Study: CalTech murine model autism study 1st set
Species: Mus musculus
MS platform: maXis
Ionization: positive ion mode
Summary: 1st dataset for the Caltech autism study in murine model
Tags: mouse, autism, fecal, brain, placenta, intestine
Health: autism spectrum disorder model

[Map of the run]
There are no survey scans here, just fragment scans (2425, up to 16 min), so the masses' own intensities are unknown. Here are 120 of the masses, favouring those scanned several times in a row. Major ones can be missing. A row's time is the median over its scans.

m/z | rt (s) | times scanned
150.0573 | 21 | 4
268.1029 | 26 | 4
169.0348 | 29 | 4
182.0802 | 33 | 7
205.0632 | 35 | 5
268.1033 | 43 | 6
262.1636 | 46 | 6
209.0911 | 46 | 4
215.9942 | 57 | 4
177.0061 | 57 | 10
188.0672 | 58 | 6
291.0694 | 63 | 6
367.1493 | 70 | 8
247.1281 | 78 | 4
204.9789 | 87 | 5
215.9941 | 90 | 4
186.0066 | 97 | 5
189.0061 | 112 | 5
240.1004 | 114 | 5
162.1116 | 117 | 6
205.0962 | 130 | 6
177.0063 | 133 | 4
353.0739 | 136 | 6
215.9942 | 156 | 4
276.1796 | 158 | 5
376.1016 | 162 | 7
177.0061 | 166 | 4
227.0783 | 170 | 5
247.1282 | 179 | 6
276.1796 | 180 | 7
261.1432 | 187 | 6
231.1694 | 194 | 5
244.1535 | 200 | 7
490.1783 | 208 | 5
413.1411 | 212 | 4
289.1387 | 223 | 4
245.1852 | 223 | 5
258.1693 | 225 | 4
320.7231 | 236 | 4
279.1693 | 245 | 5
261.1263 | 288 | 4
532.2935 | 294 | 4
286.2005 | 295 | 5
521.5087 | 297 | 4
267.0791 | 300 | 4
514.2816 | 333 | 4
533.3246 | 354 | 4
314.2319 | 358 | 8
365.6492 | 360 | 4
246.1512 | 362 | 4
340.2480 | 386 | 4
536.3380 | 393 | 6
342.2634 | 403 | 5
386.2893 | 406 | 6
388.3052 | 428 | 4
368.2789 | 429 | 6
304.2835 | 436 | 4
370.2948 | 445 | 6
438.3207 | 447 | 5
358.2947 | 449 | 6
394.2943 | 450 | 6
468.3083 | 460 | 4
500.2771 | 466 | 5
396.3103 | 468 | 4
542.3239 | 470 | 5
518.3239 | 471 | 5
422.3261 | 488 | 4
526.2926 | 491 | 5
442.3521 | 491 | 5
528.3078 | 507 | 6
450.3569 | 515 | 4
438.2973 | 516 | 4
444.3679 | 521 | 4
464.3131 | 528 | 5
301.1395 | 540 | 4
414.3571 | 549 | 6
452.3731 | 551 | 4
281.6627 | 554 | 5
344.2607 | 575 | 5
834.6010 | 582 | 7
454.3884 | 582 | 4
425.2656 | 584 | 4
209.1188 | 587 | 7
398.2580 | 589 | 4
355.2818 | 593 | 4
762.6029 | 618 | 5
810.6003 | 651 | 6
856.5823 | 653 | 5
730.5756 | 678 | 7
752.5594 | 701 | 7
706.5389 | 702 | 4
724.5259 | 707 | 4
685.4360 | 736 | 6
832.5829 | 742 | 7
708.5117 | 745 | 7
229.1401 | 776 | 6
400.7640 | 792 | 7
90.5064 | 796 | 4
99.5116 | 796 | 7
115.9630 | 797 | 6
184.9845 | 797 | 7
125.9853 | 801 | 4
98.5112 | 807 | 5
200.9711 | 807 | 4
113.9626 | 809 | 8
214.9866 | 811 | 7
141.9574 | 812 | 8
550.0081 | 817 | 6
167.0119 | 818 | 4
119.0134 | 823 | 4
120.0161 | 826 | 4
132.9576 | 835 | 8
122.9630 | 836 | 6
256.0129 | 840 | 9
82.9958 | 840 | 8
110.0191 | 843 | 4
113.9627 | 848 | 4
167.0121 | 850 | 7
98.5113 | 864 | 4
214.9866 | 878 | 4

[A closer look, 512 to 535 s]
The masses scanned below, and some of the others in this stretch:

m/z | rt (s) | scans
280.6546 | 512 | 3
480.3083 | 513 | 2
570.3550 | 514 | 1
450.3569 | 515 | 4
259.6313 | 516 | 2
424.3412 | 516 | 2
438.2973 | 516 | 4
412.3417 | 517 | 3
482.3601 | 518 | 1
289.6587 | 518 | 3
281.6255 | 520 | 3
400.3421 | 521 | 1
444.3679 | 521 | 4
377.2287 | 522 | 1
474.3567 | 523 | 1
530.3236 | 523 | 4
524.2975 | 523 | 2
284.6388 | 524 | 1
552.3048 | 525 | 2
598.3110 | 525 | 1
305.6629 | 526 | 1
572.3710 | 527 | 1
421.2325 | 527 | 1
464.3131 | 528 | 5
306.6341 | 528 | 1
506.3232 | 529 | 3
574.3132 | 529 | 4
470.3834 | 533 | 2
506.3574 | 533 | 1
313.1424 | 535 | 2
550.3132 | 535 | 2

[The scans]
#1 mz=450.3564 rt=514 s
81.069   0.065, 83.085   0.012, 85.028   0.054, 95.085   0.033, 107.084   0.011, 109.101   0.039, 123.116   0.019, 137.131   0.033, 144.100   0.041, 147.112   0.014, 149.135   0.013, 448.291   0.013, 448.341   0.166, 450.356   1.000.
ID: Ion formula probably C27H48NO4+. (p = 0.83).
Peak formulas, by exact mass:
81.069 = C6H9+
83.085 = C6H11+
85.028 = C4H5O2+
95.085 = C7H11+
107.084 = C8H11+
109.101 = C8H13+
123.116 = C9H15+
137.131 = C10H17+
144.100 = C7H14NO2+
450.356 = precursor

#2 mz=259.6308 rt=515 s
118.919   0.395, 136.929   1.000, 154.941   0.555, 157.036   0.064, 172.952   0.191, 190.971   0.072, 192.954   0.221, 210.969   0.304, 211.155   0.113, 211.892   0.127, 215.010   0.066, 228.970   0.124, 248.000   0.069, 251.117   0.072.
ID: Likely inorganic or metal-containing ion. (p = 0.80)

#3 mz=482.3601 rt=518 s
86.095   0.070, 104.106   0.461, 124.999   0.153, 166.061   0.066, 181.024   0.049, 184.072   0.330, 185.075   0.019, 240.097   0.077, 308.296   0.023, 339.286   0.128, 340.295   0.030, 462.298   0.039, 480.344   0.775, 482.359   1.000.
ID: Probably LPC O-16:0, C24H52NO6P, as [M+H]+. (p = 0.74).
Peak formulas, by exact mass:
86.095 = C5H12N+
104.106 = C5H14NO+
124.999 = C2H6O4P+
166.061 = C5H13NO3P+
181.024 = C5H10O5P+
184.072 = C5H15NO4P+
240.097 = C8H19NO5P+
339.286 = C21H39O3+
482.359 = precursor

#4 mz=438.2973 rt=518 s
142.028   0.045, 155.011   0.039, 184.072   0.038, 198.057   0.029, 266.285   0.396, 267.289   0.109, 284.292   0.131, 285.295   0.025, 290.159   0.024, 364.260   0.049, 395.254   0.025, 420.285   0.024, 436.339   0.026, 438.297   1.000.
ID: Ion C21H45NO6P+, likely [M+H]+ of C21H44NO6P; structure open. (p = 0.93).
Peak formulas, by exact mass:
184.072 = C5H15NO4P+
266.285 = C18H36N+
284.292 = C18H38NO+
364.260 = C18H39NO4P+
395.254 = C19H40O6P+
420.285 = C21H43NO5P+
438.297 = precursor

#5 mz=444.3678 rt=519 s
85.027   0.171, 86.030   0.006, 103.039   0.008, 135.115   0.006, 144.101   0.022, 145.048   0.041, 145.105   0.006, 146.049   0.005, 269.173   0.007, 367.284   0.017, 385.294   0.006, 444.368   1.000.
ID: CAR 18:0;O, C25H49NO5, [M+H]+; acylcarnitine by its class-specific fragments. Only the carbons, unsaturation and extra oxygens of the chain are known.
Peak formulas, by exact mass:
85.027 = C4H5O2+
103.039 = C4H7O3+
144.101 = C7H14NO2+
145.048 = C6H9O4+
367.284 = C22H39O4+
444.368 = precursor

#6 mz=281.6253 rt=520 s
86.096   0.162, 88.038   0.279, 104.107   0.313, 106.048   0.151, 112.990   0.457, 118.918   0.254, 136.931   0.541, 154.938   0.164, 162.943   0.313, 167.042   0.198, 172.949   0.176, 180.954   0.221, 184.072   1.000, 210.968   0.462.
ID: No annotation.

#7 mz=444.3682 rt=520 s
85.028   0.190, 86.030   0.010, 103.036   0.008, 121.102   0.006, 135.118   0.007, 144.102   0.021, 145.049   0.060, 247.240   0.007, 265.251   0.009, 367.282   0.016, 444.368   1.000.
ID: Level 3: CAR 18:0;O | C25H49NO5 | [M+H]+. The places of the oxygens and of any double bond are not determined.
Peak formulas, by exact mass:
85.028 = C4H5O2+
144.102 = C7H14NO2+
145.049 = C6H9O4+
265.251 = C18H33O+
367.282 = C22H39O4+
444.368 = precursor

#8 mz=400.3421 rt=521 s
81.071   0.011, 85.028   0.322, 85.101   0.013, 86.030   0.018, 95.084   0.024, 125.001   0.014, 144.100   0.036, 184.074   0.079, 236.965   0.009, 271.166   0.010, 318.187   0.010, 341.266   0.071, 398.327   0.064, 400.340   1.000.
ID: CAR 16:0, C23H45NO4, [M+H]+; acylcarnitine by its class-specific fragments.
Peak formulas, by exact mass:
85.028 = C4H5O2+
95.084 = C7H11+
144.100 = C7H14NO2+
341.266 = C20H37O4+
400.340 = precursor

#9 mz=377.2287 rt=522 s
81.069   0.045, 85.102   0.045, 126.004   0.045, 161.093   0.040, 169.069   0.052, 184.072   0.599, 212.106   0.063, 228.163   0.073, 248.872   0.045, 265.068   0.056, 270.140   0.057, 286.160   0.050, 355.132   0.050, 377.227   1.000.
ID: Low-mass fragments fit 85.102 C6H13+, 81.069 C6H9+.

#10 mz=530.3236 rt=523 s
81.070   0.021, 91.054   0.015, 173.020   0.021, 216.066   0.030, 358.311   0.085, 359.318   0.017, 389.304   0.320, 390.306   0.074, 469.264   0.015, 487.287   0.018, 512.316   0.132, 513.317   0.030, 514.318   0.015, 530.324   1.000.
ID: Level 3: LPE 22:4 | C27H48NO7P | [M+H]+. Double-bond position and branching are not determined.
Peak formulas, by exact mass:
81.070 = C6H9+
91.054 = C7H7+
173.020 = C3H10O6P+
216.066 = C12H10NO3+
358.311 = C24H40NO+
389.304 = C25H41O3+
530.324 = precursor

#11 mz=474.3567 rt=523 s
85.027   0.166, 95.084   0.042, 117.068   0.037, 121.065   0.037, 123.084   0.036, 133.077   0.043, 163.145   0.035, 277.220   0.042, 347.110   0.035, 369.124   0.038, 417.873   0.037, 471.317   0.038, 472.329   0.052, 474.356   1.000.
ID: Ion formula probably C29H48NO4+.

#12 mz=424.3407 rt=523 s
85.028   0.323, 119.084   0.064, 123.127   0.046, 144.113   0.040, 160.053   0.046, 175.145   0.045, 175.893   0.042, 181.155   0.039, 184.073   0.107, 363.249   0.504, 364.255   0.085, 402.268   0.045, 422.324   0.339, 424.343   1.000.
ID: Ion formula probably C25H46NO4+. This scan alone may not settle the call.

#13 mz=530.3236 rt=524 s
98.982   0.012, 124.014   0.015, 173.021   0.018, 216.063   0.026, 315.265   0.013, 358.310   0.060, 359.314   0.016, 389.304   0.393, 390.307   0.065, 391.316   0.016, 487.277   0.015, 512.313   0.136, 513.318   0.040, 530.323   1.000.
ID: Fragments are those of a lysophosphatidylethanolamine. Mass fits LPE 22:4, C27H48NO7P, as [M+H]+. The chain is known only by its carbons and double bonds.
Peak formulas, by exact mass:
358.310 = C24H40NO+
389.304 = C25H41O3+
391.316 = C25H43O3+
512.313 = C27H47NO6P+
530.323 = precursor

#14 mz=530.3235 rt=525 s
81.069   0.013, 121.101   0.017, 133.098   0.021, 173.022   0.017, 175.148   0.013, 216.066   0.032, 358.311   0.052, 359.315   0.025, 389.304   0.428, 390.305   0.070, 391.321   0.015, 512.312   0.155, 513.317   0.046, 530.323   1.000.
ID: [M+H]+ of LPE 22:4, C27H48NO7P (rule-based lipid annotation). The chain is known only by its carbons and double bonds.
Peak formulas, by exact mass:
121.101 = C9H13+
216.066 = C12H10NO3+
358.311 = C24H40NO+
389.304 = C25H41O3+
512.312 = C27H47NO6P+
530.323 = precursor

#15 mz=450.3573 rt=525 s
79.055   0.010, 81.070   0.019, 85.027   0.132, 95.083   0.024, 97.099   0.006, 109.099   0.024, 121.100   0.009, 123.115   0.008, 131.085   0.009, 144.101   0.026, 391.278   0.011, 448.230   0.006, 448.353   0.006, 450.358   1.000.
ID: [M+H]+ of CAR 20:3, C27H47NO4 (rule-based lipid annotation). Double-bond position and branching are not determined.
Peak formulas, by exact mass:
79.055 = C6H7+
81.070 = C6H9+
85.027 = C4H5O2+
121.100 = C9H13+
123.115 = C9H15+
131.085 = C10H11+
144.101 = C7H14NO2+

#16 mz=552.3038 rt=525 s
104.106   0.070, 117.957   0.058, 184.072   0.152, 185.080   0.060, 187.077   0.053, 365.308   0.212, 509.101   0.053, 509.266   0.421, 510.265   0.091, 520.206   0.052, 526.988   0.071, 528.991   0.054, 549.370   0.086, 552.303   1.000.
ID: Elutes with scan 10, and the two masses fit one molecule, C27H48NO7P, as [M+H]+ there and [M+Na]+ here. The ion is then C27H48NNaO7P+.

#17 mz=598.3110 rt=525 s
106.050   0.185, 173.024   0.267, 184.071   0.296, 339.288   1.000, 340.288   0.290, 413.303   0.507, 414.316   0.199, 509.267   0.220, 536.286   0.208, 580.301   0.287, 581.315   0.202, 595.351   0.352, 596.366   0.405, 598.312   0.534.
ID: Losses from the precursor: H2O to 580.301.

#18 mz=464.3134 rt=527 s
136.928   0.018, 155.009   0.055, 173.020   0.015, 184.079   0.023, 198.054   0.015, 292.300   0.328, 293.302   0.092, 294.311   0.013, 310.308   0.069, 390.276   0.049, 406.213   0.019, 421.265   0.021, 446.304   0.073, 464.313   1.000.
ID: C23H46NO6P, [M+H]+: LPE O-18:2 or an isomer (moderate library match). Double-bond position and branching are not determined.
Peak formulas, by exact mass:
155.009 = C3H8O5P+
173.020 = C3H10O6P+
292.300 = C20H38N+
294.311 = C20H40N+
310.308 = C20H40NO+
390.276 = C20H41NO4P+
446.304 = C23H45NO5P+
464.313 = precursor

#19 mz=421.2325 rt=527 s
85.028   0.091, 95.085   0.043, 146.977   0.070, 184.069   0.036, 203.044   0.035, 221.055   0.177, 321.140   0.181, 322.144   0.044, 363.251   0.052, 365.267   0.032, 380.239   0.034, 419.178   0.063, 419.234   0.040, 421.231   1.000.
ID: [M+Na]+ of C18H39O7P; best candidate, uncertain: Tri(butoxyethyl)phosphate, CCCCOCCOP(=O)(OCCOCCCC)OCCOCCCC.

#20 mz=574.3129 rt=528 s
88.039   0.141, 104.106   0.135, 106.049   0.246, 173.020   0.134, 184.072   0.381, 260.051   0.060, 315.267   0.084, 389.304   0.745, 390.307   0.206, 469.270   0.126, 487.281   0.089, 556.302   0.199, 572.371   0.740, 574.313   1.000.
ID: Lipid LPS 22:4 (C28H48NO9P, [M+H]+); chains and positions are not fixed. (p = 0.95).
Peak formulas, by exact mass:
88.039 = C3H6NO2+
104.106 = C5H14NO+
106.049 = C3H8NO3+
173.020 = C3H10O6P+
184.072 = C5H15NO4P+
260.051 = C6H15NO8P+
315.267 = C22H35O+
389.304 = C25H41O3+
469.270 = C25H42O6P+
487.281 = C25H44O7P+
556.302 = C28H47NO8P+
574.313 = precursor

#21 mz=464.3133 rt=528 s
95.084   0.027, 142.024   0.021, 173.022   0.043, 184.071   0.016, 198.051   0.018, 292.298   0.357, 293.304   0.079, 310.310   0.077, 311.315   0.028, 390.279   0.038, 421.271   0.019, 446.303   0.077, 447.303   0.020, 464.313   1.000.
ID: C23H46NO6P, [M+H]+: LPE O-18:2 or an isomer (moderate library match). The chain is known only by its carbons and double bonds.
Peak formulas, by exact mass:
198.051 = C5H13NO5P+
292.298 = C20H38N+
310.310 = C20H40NO+
446.303 = C23H45NO5P+
464.313 = precursor

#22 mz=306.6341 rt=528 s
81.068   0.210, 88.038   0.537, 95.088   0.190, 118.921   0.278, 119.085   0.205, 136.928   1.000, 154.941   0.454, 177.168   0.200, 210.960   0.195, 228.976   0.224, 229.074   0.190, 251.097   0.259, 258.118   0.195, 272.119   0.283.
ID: Low-mass fragments fit 88.038 C3H6NO2+.

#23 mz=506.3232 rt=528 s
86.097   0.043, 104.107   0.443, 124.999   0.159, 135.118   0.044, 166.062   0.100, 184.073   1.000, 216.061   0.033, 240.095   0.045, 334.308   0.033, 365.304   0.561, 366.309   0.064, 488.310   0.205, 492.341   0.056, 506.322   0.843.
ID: The ion is C25H49NO7P+. (p = 1.00). Likely class: Glycerophospholipids.
Peak formulas, by exact mass:
86.097 = C5H12N+
104.107 = C5H14NO+
124.999 = C2H6O4P+
166.062 = C5H13NO3P+
184.073 = C5H15NO4P+
365.304 = C23H41O3+
488.310 = C25H47NO6P+
506.322 = precursor

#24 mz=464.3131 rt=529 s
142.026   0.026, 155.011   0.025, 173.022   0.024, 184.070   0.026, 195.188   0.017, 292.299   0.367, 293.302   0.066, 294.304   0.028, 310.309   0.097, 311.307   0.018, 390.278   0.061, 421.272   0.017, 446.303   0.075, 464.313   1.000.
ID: C23H46NO6P, [M+H]+: LPE O-18:2 or an isomer (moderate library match).
Peak formulas, by exact mass:
292.299 = C20H38N+
310.309 = C20H40NO+
390.278 = C20H41NO4P+
446.303 = C23H45NO5P+
464.313 = precursor

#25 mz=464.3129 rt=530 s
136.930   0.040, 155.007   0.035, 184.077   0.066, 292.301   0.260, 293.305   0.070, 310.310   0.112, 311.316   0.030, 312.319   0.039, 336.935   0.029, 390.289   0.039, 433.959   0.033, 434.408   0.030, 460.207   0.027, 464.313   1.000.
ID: The ion is C23H47NO6P+. (p = 0.92).
Peak formulas, by exact mass:
292.301 = C20H38N+
310.310 = C20H40NO+
464.313 = precursor

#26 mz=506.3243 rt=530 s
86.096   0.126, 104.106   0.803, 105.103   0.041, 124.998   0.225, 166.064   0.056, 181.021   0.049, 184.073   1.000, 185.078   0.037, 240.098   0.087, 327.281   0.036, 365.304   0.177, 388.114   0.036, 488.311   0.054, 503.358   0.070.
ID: The ion is C25H49NO7P+. (p = 0.99). Likely class: Glycerophospholipids.
Peak formulas, by exact mass:
86.096 = C5H12N+
104.106 = C5H14NO+
124.998 = C2H6O4P+
166.064 = C12H8N+
184.073 = C5H15NO4P+
365.304 = C23H41O3+
488.311 = C25H47NO6P+

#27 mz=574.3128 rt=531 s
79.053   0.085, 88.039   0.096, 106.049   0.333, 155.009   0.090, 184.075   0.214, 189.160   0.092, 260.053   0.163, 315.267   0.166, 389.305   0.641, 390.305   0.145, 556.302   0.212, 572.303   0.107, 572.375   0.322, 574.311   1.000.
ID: Probably LPS 22:4, C28H48NO9P, as [M+H]+. (p = 0.75).
Peak formulas, by exact mass:
79.053 = C6H7+
88.039 = C3H6NO2+
106.049 = C3H8NO3+
155.009 = C3H8O5P+
315.267 = C22H35O+
389.305 = C25H41O3+
556.302 = C28H47NO8P+
574.311 = precursor

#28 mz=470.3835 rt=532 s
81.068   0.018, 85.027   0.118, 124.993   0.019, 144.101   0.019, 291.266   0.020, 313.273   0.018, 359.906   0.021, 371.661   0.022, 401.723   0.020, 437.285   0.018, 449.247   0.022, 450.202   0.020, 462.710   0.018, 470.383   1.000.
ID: CAR 20:1;O, C27H51NO5, [M+H]+; acylcarnitine by its class-specific fragments.
Peak formulas, by exact mass:
85.027 = C4H5O2+
144.101 = C7H14NO2+
291.266 = C20H35O+
313.273 = C19H37O3+
470.383 = precursor

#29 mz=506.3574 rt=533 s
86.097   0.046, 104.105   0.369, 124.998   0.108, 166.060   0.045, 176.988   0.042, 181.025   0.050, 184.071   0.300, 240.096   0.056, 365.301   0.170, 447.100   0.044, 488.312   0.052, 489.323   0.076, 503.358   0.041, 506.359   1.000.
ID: Tentatively the lipid LPC O-18:2 (C26H52NO6P, [M+H]+). (p = 0.55).
Peak formulas, by exact mass:
86.097 = C5H12N+
104.105 = C5H14NO+
124.998 = C2H6O4P+
181.025 = C5H10O5P+
184.071 = C5H15NO4P+
240.096 = C8H19NO5P+
365.301 = C23H41O3+
506.359 = precursor

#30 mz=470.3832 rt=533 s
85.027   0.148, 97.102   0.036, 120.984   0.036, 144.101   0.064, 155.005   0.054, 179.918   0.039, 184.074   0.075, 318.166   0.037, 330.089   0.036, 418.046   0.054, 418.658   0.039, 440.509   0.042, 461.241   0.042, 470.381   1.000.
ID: Fragments are those of a acylcarnitine. Mass fits CAR 20:1;O, C27H51NO5, as [M+H]+.
Peak formulas, by exact mass:
85.027 = C4H5O2+
144.101 = C7H14NO2+
470.381 = precursor

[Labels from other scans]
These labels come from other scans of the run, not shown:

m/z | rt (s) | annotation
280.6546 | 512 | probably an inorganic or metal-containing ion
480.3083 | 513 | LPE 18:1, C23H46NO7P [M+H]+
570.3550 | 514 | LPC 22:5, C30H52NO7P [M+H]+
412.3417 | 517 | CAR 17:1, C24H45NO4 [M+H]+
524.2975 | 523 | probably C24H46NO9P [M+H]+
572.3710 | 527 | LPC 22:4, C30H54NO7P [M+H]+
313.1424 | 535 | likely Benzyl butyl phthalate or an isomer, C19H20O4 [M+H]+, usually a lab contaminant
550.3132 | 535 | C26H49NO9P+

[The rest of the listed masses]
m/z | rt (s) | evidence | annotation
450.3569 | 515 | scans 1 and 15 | CAR 20:3, C27H47NO4 [M+H]+
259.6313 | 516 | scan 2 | probably an inorganic or metal-containing ion
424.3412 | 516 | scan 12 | tentatively C25H46NO4+
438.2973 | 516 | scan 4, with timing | probably C21H44NO6P [M+H]+, though it may just be [M+K]+ of the molecule that gives 400.3421 (CAR 16:0)
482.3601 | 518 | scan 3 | likely LPC O-16:0, C24H52NO6P [M+H]+
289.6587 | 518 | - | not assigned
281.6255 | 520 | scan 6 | not assigned
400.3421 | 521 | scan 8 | CAR 16:0, C23H45NO4 [M+H]+
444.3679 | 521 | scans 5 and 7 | CAR 18:0;O, C25H49NO5 [M+H]+
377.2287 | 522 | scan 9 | not assigned
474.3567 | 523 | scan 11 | tentatively C29H48NO4+
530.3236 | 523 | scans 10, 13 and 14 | LPE 22:4, C27H48NO7P [M+H]+
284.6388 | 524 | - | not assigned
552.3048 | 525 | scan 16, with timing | probably [M+Na]+ of the molecule that gives 530.3236 (LPE 22:4)
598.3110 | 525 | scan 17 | not assigned
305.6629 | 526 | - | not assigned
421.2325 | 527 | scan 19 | tentatively Tri(butoxyethyl)phosphate, C18H39O7P [M+Na]+, usually a lab contaminant
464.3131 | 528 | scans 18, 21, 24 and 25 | tentatively LPE O-18:2 or an isomer, C23H46NO6P [M+H]+
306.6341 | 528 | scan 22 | not assigned
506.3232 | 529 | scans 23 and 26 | C25H49NO7P+
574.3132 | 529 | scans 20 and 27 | LPS 22:4, C28H48NO9P [M+H]+
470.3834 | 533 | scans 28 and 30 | CAR 20:1;O, C27H51NO5 [M+H]+
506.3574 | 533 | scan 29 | tentatively LPC O-18:2, C26H52NO6P [M+H]+

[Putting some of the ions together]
- At 523 s, 2 masses probably come from one molecule, LPE 22:4 (C27H48NO7P): 530.3236 [M+H]+ and 552.3048 [M+Na]+.